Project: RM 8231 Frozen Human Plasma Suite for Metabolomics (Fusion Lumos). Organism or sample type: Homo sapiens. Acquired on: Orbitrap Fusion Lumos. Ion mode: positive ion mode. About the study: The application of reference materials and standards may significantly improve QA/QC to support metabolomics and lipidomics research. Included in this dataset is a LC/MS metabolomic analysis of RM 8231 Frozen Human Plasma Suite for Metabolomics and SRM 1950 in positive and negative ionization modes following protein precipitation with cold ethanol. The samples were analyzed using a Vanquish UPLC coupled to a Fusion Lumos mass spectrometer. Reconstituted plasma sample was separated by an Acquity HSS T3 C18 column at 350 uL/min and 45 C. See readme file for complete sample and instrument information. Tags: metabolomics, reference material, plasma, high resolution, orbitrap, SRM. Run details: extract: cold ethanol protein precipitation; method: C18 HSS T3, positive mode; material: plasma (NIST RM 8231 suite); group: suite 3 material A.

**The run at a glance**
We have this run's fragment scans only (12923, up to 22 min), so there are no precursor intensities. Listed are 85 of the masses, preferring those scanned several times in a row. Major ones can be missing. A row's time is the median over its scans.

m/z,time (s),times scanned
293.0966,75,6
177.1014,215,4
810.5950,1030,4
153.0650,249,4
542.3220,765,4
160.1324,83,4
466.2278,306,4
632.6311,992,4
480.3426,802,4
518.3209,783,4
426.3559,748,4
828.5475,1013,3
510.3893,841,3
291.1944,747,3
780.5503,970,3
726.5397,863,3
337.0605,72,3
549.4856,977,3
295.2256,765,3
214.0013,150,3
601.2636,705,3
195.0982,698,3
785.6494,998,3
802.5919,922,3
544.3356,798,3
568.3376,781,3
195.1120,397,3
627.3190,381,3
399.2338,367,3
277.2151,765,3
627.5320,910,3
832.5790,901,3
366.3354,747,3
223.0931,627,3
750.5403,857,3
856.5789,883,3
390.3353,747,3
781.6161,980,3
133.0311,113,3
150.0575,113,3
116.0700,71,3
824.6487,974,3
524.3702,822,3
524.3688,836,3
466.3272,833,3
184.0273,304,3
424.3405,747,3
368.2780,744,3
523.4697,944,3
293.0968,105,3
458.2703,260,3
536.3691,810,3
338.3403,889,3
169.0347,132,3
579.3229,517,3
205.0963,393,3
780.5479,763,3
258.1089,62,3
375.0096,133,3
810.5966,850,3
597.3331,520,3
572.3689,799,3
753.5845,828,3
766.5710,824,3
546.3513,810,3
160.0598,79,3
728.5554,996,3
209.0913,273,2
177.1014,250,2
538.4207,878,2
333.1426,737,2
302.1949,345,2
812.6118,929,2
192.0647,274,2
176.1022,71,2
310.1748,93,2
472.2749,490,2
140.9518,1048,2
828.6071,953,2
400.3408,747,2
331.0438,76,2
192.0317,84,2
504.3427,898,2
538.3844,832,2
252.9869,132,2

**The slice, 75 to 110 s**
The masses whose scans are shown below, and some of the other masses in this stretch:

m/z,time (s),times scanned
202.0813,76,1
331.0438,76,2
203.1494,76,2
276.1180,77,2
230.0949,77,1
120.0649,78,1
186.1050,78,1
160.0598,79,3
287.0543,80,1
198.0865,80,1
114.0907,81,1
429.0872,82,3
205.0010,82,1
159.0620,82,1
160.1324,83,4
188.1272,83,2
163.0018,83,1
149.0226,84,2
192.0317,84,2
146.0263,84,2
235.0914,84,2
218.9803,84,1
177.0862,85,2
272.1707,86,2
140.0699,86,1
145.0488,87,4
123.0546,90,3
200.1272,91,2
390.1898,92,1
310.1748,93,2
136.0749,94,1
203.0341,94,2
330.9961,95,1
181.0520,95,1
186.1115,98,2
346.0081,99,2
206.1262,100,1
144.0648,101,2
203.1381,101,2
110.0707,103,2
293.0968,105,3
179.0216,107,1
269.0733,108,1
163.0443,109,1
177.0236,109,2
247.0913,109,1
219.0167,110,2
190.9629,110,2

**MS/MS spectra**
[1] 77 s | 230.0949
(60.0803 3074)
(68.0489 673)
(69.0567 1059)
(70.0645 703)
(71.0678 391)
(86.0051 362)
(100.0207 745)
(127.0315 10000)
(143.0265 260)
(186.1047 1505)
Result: Neutral formula C9H15N3O2S ([M+H]+); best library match Ergothioneine, SMILES C[N+](C)(C)C(Cc1c[nH]c(=S)[nH]1)C(=O)[O-]. Belongs to Carboxylic acids and derivatives.

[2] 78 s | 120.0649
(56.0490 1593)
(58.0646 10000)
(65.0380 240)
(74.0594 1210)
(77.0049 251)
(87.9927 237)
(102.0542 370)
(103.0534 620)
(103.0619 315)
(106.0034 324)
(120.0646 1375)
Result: The ion is C4H10NO3+. (p = 1.00). Class: Carboxylic acids and derivatives.
Chance of each structure for C4H9NO3 [M+H]+: 2-hydroxy-N,N-dimethyl-2-oxoethanamine oxide, C[N+](C)([O-])CC(=O)O (in silico) 0.07 | 2-[hydroxy(methyl)amino]propanoic acid, CC(C(=O)O)N(C)O (in silico) 0.04 | not listed 0.89

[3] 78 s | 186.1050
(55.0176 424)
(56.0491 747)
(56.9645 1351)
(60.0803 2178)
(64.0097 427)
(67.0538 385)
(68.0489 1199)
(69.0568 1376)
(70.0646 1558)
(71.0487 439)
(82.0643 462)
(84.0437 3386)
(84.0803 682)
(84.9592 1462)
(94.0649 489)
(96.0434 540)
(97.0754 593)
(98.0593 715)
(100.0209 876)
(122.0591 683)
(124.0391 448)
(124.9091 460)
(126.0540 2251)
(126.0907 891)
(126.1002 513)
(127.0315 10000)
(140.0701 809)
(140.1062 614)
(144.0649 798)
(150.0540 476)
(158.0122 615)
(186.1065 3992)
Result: The ion is C8H16N3S+. Possibly formed in the source. (p = 0.94)

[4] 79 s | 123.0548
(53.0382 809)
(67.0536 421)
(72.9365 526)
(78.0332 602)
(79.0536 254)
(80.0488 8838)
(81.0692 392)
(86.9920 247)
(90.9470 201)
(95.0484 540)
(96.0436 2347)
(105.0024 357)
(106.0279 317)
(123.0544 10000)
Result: Putatively Nicotinamide (C6H6N2O, [M+H]+): NC(=O)c1cccnc1

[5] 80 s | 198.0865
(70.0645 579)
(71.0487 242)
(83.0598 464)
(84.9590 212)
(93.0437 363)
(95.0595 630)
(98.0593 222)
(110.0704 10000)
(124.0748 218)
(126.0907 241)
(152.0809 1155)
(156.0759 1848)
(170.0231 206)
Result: C8H11N3O3, seen as [M+H]+. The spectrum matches N-Acetylhistidine, O=C(O)C(Cc1c[nH]cn1)NC(C)=O (MSI level 2).

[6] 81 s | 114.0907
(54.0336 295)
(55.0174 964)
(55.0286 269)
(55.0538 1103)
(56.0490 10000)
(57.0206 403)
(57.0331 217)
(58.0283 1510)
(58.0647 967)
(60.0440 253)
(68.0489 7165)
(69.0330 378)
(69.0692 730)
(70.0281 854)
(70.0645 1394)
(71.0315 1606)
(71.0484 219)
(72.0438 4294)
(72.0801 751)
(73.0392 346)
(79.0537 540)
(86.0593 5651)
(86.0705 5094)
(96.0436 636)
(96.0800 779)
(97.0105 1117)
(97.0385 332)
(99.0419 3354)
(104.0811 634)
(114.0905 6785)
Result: The ion is C6H12NO+. (p = 1.00).
Chance of each structure for C6H11NO [M+H]+: Caprolactam, OC1=NCCCCC1 0.32 | 2-imino-4-methylpentanal, CC(C)CC(=N)C=O 0.05 | 2-iminohexanal, CCCCC(=N)C=O 0.05 | not listed 0.58

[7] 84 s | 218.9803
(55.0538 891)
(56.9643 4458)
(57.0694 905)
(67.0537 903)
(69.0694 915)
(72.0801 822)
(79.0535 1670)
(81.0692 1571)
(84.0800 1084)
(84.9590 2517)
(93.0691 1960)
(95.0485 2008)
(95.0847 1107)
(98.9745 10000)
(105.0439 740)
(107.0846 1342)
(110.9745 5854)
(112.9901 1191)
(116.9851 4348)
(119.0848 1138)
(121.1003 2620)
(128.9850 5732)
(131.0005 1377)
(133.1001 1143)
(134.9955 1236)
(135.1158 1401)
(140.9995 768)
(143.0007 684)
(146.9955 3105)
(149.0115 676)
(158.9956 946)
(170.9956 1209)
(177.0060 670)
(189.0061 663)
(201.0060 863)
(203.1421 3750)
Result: Probably not a sample metabolite as such: calcium adduct ion, CaC5H7O7+. (p = 0.52)

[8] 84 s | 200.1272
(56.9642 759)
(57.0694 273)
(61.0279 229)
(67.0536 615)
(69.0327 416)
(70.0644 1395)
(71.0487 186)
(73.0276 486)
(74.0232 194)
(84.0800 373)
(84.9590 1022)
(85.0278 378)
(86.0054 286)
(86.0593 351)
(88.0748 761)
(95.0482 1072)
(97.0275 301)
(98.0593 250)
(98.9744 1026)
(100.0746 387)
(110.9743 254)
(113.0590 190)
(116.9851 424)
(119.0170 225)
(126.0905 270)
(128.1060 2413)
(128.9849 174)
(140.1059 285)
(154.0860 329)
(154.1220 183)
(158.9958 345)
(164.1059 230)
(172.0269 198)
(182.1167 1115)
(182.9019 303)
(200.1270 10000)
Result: The ion is C10H18NO3+. (p = 0.99)

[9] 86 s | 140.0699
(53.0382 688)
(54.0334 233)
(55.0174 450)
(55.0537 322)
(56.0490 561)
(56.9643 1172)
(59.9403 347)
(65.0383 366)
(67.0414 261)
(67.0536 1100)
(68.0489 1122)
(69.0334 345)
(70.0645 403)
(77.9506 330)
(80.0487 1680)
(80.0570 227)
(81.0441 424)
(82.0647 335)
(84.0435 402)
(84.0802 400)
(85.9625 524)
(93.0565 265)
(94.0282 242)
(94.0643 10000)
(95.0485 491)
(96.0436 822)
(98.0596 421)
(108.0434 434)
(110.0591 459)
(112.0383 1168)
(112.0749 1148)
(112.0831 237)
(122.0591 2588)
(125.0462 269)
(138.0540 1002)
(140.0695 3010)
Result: The ion is C7H10NO2+. (p = 1.00)

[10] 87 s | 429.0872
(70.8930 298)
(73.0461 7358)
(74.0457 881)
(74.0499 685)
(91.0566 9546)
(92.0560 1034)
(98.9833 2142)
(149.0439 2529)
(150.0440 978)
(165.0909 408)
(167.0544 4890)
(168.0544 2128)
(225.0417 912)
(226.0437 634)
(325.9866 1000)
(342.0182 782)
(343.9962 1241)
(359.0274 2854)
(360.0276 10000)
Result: Likely siloxane background ion. This scan alone may not settle the call. (p = 0.93)

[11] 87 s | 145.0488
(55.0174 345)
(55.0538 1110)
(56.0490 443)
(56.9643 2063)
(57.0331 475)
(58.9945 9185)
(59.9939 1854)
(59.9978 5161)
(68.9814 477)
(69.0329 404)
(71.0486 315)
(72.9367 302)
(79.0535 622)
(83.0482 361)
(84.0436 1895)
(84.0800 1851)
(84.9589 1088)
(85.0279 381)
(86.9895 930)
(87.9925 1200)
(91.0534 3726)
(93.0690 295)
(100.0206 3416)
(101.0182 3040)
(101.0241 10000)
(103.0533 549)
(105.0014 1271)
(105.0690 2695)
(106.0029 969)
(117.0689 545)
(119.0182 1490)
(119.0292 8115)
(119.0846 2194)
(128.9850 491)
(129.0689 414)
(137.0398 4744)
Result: Low-mass fragments fit 91.0534 C7H7+, 84.0436 C4H6NO+, 79.0535 C6H7+, 55.0538 C4H7+. No confident formula. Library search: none.

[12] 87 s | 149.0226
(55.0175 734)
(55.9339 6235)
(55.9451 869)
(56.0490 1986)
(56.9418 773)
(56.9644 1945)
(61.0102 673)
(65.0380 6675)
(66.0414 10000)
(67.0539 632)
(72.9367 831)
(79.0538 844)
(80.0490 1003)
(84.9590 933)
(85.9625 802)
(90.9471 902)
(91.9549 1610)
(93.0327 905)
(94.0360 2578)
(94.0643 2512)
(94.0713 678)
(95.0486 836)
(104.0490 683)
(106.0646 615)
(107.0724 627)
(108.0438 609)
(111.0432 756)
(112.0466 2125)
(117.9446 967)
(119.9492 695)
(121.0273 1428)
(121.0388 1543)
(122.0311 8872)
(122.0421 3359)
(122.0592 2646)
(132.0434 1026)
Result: Precursor loses CO to 121.0273. Ion formula probably C8H5O3+. This scan alone may not settle the call. Much of the strong signal is not assigned to this ion.

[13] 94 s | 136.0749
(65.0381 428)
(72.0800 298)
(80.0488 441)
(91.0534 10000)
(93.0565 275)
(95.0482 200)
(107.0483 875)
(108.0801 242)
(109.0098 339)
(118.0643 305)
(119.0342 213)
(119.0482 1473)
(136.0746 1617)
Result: The ion is C8H10NO+. (p = 1.00) Class: Phenols.

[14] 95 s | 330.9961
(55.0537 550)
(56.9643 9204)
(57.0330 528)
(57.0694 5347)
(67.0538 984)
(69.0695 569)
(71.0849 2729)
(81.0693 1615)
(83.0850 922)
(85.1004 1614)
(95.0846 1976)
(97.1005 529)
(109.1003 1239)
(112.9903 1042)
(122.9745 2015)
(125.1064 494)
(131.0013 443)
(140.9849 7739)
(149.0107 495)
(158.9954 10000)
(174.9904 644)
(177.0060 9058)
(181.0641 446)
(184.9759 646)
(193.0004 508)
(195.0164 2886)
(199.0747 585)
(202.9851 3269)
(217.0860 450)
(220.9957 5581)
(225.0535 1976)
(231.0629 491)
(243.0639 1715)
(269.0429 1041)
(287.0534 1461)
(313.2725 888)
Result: Low-mass fragments fit 95.0846 C7H11+, 85.1004 C6H13+, 81.0693 C6H9+, 71.0849 C5H11+, 57.0694 C4H9+. No confident formula. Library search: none.

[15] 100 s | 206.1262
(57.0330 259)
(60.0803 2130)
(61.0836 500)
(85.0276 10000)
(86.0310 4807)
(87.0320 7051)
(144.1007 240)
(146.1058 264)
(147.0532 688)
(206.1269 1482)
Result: Low-mass fragments fit 60.0803 C3H10N+. No confident formula. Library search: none.

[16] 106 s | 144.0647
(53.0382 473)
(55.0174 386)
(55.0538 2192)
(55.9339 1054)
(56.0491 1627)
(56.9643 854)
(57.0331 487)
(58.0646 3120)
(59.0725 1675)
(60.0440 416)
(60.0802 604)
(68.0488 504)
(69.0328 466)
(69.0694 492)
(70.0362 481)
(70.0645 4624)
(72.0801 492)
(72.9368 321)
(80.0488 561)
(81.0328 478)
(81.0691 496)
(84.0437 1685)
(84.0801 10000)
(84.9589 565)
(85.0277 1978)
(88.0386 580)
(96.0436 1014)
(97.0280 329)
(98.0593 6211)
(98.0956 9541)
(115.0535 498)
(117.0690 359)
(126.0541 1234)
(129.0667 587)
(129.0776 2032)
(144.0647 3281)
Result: The ion is C6H10NO3+. (p = 0.95)

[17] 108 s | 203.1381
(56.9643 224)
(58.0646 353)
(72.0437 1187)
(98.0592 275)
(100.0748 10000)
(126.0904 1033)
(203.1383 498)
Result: The ion is C9H19N2O3+. (p = 1.00) Class: Carboxylic acids and derivatives.

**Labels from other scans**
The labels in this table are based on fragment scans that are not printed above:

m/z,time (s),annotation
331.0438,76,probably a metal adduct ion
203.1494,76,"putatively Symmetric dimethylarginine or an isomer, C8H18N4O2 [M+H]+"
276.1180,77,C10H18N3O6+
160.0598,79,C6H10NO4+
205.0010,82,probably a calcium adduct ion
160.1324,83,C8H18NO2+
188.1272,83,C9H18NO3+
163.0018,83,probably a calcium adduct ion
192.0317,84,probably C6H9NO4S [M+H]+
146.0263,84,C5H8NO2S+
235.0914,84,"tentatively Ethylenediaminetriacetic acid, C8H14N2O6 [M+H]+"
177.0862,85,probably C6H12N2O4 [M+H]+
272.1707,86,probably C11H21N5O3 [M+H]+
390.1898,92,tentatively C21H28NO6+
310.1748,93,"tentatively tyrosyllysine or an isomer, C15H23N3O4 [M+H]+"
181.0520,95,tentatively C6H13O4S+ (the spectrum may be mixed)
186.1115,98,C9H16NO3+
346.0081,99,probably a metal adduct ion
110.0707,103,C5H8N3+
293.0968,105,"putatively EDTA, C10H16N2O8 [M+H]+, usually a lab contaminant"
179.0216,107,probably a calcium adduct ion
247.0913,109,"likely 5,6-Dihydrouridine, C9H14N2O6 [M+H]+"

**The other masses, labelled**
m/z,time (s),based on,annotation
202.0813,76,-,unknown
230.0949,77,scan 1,"putatively Ergothioneine, C9H15N3O2S [M+H]+"
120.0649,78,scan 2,C4H10NO3+
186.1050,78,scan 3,C8H16N3S+
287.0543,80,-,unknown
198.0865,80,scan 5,"putatively N-Acetylhistidine, C8H11N3O3 [M+H]+"
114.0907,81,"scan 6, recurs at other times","C6H12NO+ (perhaps background, or a peak's tail)"
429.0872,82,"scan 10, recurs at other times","probably a siloxane background ion (perhaps background, or a peak's tail)"
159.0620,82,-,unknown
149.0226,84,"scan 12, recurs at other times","tentatively C8H5O3+ (the spectrum may be mixed) (perhaps background, or a peak's tail)"
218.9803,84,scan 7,probably a calcium adduct ion
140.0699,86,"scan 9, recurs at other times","C7H10NO2+ (perhaps background, or a peak's tail)"
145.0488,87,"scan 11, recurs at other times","unknown (perhaps background, or a peak's tail)"
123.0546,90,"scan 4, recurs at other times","putatively Nicotinamide, C6H6N2O [M+H]+ (perhaps background, or a peak's tail)"
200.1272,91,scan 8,C10H18NO3+
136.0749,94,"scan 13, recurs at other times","C8H10NO+ (perhaps background, or a peak's tail)"
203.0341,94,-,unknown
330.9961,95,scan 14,unknown
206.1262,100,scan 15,unknown
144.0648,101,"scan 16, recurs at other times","C6H10NO3+ (perhaps background, or a peak's tail)"
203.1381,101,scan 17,C9H19N2O3+
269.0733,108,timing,"probably [M+Na]+ of the molecule that gives 247.0913 (likely 5,6-Dihydrouridine)"
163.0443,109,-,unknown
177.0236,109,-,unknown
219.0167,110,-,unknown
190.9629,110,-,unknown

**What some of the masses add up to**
- At 109 s, 2 masses probably come from one molecule, likely 5,6-Dihydrouridine (C9H14N2O6): 247.0913 [M+H]+ and 269.0733 [M+Na]+.